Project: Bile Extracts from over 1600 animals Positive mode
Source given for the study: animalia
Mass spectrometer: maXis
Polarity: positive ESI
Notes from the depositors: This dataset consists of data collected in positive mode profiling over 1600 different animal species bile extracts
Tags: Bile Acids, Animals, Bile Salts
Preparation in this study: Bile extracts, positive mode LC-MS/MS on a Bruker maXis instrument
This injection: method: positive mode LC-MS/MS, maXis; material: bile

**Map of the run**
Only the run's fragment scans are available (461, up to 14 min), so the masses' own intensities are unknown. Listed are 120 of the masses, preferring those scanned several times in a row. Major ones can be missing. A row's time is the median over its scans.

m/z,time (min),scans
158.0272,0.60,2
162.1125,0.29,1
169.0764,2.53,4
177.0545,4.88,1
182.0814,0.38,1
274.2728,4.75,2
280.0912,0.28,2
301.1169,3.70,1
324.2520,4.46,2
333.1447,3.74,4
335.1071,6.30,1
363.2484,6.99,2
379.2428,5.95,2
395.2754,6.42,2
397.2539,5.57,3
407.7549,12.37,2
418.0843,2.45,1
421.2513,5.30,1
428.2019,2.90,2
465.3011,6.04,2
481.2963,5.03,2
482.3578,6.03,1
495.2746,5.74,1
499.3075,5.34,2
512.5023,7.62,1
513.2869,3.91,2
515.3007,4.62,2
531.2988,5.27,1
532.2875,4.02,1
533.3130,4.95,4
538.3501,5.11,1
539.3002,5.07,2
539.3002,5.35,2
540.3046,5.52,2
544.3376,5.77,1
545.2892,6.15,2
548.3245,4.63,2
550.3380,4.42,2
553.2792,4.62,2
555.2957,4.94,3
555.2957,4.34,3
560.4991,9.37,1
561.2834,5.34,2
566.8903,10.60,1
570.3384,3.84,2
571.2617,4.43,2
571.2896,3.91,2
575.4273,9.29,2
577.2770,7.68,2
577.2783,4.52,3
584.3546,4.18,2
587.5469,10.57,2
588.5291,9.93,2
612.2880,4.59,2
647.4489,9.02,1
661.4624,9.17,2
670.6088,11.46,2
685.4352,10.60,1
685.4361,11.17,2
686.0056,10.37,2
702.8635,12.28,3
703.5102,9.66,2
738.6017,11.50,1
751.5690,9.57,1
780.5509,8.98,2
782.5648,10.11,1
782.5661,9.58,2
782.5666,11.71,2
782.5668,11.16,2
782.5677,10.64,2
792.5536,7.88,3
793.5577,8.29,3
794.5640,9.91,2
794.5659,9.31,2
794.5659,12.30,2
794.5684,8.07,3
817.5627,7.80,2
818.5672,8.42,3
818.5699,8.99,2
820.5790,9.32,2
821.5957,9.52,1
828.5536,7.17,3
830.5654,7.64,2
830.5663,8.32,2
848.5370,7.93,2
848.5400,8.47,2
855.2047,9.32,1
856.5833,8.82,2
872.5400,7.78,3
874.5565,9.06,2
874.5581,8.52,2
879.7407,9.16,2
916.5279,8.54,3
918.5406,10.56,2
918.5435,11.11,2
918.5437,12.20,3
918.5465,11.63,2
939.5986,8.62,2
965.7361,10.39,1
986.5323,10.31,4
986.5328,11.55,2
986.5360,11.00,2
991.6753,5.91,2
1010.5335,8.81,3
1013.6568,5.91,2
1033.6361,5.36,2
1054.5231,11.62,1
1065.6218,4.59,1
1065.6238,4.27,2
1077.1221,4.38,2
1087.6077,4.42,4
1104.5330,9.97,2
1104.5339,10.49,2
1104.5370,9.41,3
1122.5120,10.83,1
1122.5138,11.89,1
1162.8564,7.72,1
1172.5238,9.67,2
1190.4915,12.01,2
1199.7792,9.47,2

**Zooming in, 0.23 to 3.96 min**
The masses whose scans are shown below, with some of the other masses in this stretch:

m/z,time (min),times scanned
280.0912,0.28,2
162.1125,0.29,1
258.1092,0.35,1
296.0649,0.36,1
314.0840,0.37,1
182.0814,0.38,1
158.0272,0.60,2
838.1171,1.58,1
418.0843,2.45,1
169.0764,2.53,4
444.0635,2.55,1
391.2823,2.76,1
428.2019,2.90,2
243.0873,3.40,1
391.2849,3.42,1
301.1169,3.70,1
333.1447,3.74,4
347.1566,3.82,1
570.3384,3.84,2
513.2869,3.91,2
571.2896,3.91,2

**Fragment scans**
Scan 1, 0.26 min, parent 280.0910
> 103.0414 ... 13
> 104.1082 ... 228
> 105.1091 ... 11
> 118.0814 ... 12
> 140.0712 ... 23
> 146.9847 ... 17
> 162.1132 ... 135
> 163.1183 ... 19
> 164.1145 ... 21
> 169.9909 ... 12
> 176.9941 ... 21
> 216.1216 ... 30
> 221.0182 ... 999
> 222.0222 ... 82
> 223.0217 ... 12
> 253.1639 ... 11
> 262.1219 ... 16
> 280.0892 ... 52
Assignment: Likely Glycero-3-phosphocholine, C[N+](C)(C)CCOP(=O)([O-])OCC(O)CO (C8H20NO6P, [M+Na]+). Likely class: Glycerophospholipids.
Fragment ions: 280.0892 C8H20NNaO6P+ (precursor); 221.0182 C5H11NaO6P+ (*CCOP(=O)([O-])OCC(O)CO); 162.1132 C7H16NO3+; 104.1082 C5H14NO+ choline
Ranked candidates for C8H20NO6P [M+Na]+: 0.75 Glycero-3-phosphocholine, C[N+](C)(C)CCOP(=O)([O-])OCC(O)CO; 0.25 not listed

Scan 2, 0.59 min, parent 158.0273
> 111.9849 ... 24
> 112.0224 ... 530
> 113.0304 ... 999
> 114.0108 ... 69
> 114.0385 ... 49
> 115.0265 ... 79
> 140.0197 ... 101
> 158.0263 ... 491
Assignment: Likely Cc1ncsc1CC(=O)O (C6H7NO2S, [M+H]+).
Fragment ions: 158.0263 C6H8NO2S+ (precursor); 114.0385 C5H8NS+ (CO2 lost); 112.0224 C5H6NS+ (CH2O2 lost)
Ranked candidates for C6H7NO2S [M+H]+: 0.74 Cc1ncsc1CC(=O)O; 0.26 not listed

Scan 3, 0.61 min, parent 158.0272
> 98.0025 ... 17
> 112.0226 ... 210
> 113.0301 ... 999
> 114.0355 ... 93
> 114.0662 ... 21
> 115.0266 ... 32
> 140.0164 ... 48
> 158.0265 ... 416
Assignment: Likely Cc1ncsc1CC(=O)O (C6H7NO2S, [M+H]+).
Fragment ions: 158.0265 C6H8NO2S+ (precursor); 140.0164 C6H6NOS+ (H2O lost); 112.0226 C5H6NS+ (CH2O2 lost)
Ranked candidates for C6H7NO2S [M+H]+: 0.74 Cc1ncsc1CC(=O)O; 0.26 not listed

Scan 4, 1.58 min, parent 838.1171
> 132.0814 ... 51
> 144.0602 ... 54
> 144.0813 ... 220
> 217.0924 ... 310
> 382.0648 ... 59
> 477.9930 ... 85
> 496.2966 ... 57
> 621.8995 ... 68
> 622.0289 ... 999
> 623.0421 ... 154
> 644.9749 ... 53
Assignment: Small ions: 144.0813 C10H10N+, 132.0814 C9H10N+.

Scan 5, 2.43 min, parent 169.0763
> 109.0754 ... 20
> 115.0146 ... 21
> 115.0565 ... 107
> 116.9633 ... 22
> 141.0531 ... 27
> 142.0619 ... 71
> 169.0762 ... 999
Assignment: Ion formula C11H9N2+; adduct and structure open. A better scan would help confirm this.

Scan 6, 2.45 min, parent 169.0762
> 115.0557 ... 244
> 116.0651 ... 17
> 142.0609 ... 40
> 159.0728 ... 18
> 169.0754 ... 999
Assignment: Ion formula C11H9N2+; adduct and structure open. A better scan would help confirm this.

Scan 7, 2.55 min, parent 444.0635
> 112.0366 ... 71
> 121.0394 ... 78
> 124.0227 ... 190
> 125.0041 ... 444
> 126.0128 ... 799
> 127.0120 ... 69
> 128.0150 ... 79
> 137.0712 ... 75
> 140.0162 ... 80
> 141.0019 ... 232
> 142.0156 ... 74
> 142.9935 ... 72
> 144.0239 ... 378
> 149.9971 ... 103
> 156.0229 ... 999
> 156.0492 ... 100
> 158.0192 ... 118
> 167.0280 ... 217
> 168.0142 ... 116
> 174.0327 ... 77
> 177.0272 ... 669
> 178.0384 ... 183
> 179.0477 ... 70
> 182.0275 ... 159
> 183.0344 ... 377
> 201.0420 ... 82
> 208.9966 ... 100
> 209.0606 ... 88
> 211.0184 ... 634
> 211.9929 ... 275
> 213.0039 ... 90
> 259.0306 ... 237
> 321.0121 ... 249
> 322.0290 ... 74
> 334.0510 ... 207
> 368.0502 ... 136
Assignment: Ion formula probably C15H18N5O7S2+. Likely class: Lactams.
Fragment ions: 368.0502 C13H14N5O4S2+ (C2H4O3 lost); 158.0192 C4H4N3O4+; 156.0492 C3H10NO6+; 156.0229 C5H6N3OS+; 140.0162 C6H6NOS+; 137.0712 C7H9N2O+; 126.0128 C4H4N3S+; 121.0394 C6H5N2O+
Ranked candidates for C15H17N5O7S2 [M+H]+: 0.07 CON=C(C(=O)NC1C(=O)N2C(C(=O)O)=C(S(C)(=O)=O)CCC12)c1csc(N)n1; 0.04 COCC1=CS(=O)C2C(NC(=O)C(=NOC)c3csc(N)n3)C(=O)N2C1C(=O)O (in silico); 0.03 COCC1=C(C(=O)O)N2C(=O)C(NC(=O)C(=NOC)c3csc(N)n3)C2SC1O; 0.86 not listed

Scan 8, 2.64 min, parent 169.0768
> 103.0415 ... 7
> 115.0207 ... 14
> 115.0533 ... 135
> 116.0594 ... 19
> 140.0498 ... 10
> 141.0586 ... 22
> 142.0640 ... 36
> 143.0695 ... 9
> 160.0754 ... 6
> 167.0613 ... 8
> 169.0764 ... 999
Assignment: Tentatively Norharman, c1ccc2c(c1)[nH]c1cnccc12 (C11H8N2, [M+H]+). Likely class: Indoles and derivatives.
Fragment ions: 169.0764 C11H9N2+ (precursor); 142.0640 C10H8N+ (HCN lost); 140.0498 C10H6N+ (CH3N lost); 115.0533 C9H7+ (C2H2N2 lost)
Ranked candidates for C11H8N2 [M+H]+: 0.58 Norharman, c1ccc2c(c1)[nH]c1cnccc12; 0.05 5-Carboline, c1ccc2c(c1)[nH]c1ccncc12; 0.37 not listed

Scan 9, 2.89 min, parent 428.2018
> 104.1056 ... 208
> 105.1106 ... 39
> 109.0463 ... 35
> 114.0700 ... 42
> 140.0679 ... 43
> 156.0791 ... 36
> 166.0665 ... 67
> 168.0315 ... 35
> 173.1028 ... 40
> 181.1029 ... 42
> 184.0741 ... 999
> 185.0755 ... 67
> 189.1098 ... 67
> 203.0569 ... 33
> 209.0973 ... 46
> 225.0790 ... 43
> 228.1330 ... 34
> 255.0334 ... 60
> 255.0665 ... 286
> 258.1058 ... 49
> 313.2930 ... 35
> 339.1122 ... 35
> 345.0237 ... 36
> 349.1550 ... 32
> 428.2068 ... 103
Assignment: Likely the lipid LPC 9:1;O2 (C17H34NO9P, [M+H]+). A better scan would help confirm this.
Fragment ions: 428.2068 C17H35NO9P+ (precursor); 209.0973 C15H13O+; 104.1056 C5H14NO+

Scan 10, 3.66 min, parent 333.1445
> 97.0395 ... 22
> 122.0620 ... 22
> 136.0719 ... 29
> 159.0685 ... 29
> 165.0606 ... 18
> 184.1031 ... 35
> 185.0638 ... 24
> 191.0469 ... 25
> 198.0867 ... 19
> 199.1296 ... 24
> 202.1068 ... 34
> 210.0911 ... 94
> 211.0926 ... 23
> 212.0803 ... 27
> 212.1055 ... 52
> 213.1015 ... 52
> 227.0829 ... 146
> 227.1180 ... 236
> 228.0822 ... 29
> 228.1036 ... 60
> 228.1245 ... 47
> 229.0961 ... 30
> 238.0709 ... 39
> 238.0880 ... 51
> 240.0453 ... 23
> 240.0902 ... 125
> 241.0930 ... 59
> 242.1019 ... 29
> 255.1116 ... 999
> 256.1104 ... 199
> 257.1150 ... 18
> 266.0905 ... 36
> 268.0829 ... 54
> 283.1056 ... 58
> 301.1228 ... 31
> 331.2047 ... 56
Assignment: Likely formula C17H20N2O5 ([M+H]+, ion C17H21N2O5+).
Fragment ions: 283.1056 C16H15N2O3+; 255.1116 C15H15N2O2+ (C2H6O3 lost); 238.0880 C15H12NO2+; 228.1245 C11H18NO4+; 228.1036 C14H14NO2+; 227.1180 C14H15N2O+; 227.0829 C13H11N2O2+; 213.1015 C13H13N2O+; 212.1055 C14H14NO+; 210.0911 C14H12NO+

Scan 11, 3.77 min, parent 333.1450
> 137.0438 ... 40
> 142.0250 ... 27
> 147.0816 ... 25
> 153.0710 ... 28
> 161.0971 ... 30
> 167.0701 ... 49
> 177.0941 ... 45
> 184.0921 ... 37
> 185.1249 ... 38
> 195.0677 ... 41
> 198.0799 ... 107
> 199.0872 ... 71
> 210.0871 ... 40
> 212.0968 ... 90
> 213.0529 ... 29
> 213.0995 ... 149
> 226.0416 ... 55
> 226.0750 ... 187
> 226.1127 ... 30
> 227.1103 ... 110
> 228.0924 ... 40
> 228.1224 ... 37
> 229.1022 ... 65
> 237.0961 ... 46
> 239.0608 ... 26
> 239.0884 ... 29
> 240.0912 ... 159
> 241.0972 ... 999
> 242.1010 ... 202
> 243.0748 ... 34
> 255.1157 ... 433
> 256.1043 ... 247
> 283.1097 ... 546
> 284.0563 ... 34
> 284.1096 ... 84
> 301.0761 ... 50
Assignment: Likely formula C17H20N2O5 ([M+H]+, ion C17H21N2O5+).
Fragment ions: 283.1097 C16H15N2O3+; 241.0972 C14H13N2O2+ (C3H8O3 lost); 199.0872 C12H11N2O+; 167.0701 C9H11O3+

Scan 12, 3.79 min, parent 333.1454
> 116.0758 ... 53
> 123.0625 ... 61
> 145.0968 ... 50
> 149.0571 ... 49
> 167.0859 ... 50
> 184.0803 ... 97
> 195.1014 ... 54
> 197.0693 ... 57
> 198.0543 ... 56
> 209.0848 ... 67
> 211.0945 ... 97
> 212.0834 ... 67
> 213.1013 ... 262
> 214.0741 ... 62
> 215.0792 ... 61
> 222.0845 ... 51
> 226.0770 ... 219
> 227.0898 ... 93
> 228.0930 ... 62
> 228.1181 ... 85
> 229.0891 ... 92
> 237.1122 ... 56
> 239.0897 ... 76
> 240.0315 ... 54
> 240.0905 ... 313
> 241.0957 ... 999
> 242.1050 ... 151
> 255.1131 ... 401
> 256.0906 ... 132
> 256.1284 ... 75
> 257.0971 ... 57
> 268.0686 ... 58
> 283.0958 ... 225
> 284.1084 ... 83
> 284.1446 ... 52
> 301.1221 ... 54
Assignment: Ion formula probably C17H21N2O5+. This ion alone may not settle the call.
Fragment ions: 255.1131 C15H15N2O2+ (C2H6O3 lost); 241.0957 C14H13N2O2+ (C3H8O3 lost); 239.0897 C12H15O5+ (C5H6N2 lost); 237.1122 C13H17O4+ (C4H4N2O lost); 227.0898 C11H15O5+; 213.1013 C13H13N2O+; 211.0945 C11H15O4+; 198.0543 C12H8NO2+; 197.0693 C12H9N2O+; 195.1014 C11H15O3+; 167.0859 C13H11+; 145.0968 C6H13N2O2+

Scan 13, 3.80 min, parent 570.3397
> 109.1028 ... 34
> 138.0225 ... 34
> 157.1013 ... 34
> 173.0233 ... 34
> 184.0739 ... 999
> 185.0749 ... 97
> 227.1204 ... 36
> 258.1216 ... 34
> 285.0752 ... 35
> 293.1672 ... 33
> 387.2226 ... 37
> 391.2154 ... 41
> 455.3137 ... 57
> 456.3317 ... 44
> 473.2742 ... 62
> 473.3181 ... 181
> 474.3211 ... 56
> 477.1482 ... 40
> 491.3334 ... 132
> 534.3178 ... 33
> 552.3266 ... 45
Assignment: A weak lead: LPC 18:1;O3, C26H52NO10P, [M+H]+. A better scan would help confirm this.
Fragment ions: 552.3266 C26H51NO9P+ (H2O lost); 456.3317 C25H46NO6+; 455.3137 C22H48O7P+

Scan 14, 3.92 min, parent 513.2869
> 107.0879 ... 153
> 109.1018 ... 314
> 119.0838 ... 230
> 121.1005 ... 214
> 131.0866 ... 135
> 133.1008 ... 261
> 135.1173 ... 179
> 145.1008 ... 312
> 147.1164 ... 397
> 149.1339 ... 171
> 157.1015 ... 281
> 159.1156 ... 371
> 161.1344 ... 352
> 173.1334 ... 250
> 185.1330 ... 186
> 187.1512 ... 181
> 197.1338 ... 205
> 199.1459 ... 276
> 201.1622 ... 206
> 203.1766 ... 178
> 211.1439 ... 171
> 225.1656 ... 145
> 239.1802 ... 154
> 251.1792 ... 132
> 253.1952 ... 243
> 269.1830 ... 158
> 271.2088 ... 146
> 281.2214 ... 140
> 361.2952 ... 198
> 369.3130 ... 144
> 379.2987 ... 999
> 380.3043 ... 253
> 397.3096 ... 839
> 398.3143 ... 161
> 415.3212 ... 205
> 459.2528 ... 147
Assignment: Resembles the [M+H-H2O]+ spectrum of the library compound (CC(CCC(CCO)OS(=O)(=O)O)C1CCC2C3C(O)CC4CC(O)CCC4(C)C3CC(O)C12C, m/z 501.2881); the precursor differs by +C. That gives C27H45O7S+. The scaffold is a hypothesis.
Fragment ions: 415.3212 C27H43O3+ (H2O4S lost); 397.3096 C24H45O2S+; 379.2987 C24H43OS+; 271.2088 C16H31OS+; 253.1952 C19H25+; 251.1792 C19H23+; 201.1622 C15H21+; 199.1459 C15H19+; 187.1512 C11H23S+; 185.1330 C14H17+; 173.1334 C13H17+; 161.1344 C9H21S+; 159.1156 C12H15+; 157.1015 C12H13+; 147.1164 C11H15+; 145.1008 C11H13+; 135.1173 C10H15+; 133.1008 C10H13+; 131.0866 C10H11+; 121.1005 C9H13+; 119.0838 C9H11+

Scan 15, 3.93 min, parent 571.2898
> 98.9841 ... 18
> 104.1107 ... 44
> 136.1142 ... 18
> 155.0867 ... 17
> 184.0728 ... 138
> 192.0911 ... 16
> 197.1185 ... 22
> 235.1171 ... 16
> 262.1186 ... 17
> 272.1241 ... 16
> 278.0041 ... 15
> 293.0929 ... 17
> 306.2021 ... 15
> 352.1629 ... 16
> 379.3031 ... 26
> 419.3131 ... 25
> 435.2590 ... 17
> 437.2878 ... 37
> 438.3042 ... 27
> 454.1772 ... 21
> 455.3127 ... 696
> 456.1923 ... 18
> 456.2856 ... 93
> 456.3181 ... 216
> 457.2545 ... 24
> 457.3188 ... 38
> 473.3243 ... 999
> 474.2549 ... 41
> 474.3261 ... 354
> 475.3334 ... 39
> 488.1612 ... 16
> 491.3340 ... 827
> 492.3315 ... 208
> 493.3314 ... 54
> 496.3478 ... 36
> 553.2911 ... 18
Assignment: Likely formula C27H48O9S ([M+Na]+, ion C27H48NaO9S+). Likely class: Steroids and steroid derivatives.
Fragment ions: 491.3340 C27H48NaO6+ (SO3 lost); 473.3243 C27H46NaO5+ (H2O4S lost); 455.3127 C24H48NaO4S+

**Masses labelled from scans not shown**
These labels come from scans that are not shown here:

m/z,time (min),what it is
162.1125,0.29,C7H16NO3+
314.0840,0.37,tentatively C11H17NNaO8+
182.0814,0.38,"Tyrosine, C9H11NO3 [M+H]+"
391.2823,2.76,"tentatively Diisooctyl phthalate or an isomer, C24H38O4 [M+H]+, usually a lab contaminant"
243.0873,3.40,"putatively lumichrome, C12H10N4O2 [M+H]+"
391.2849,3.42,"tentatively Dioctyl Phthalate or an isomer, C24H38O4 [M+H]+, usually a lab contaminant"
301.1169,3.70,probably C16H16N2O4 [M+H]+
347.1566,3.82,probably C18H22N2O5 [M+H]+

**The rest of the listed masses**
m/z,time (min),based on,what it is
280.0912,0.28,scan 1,"likely Glycero-3-phosphocholine, C8H20NO6P [M+Na]+"
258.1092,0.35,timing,probably [M+H]+ of the molecule that gives 280.0912 (likely Glycero-3-phosphocholine)
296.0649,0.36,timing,probably [M+K]+ of the molecule that gives 280.0912 (likely Glycero-3-phosphocholine)
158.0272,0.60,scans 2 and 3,"likely Cc1ncsc1CC(=O)O, C6H7NO2S [M+H]+"
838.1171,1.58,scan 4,not assigned
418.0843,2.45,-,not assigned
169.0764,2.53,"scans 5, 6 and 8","tentatively Norharman, C11H8N2 [M+H]+"
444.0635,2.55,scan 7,tentatively C15H18N5O7S2+
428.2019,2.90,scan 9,"likely LPC 9:1;O2, C17H34NO9P [M+H]+"
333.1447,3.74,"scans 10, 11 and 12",probably C17H20N2O5 [M+H]+
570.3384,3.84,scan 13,"tentatively LPC 18:1;O3, C26H52NO10P [M+H]+"
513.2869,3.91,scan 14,C27H45O7S+
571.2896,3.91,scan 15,probably C27H48O9S [M+Na]+

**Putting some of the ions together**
- At 0.28 min, 3 masses probably come from one molecule, likely Glycero-3-phosphocholine (C8H20NO6P): 280.0912 [M+Na]+, 258.1092 [M+H]+ and 296.0649 [M+K]+.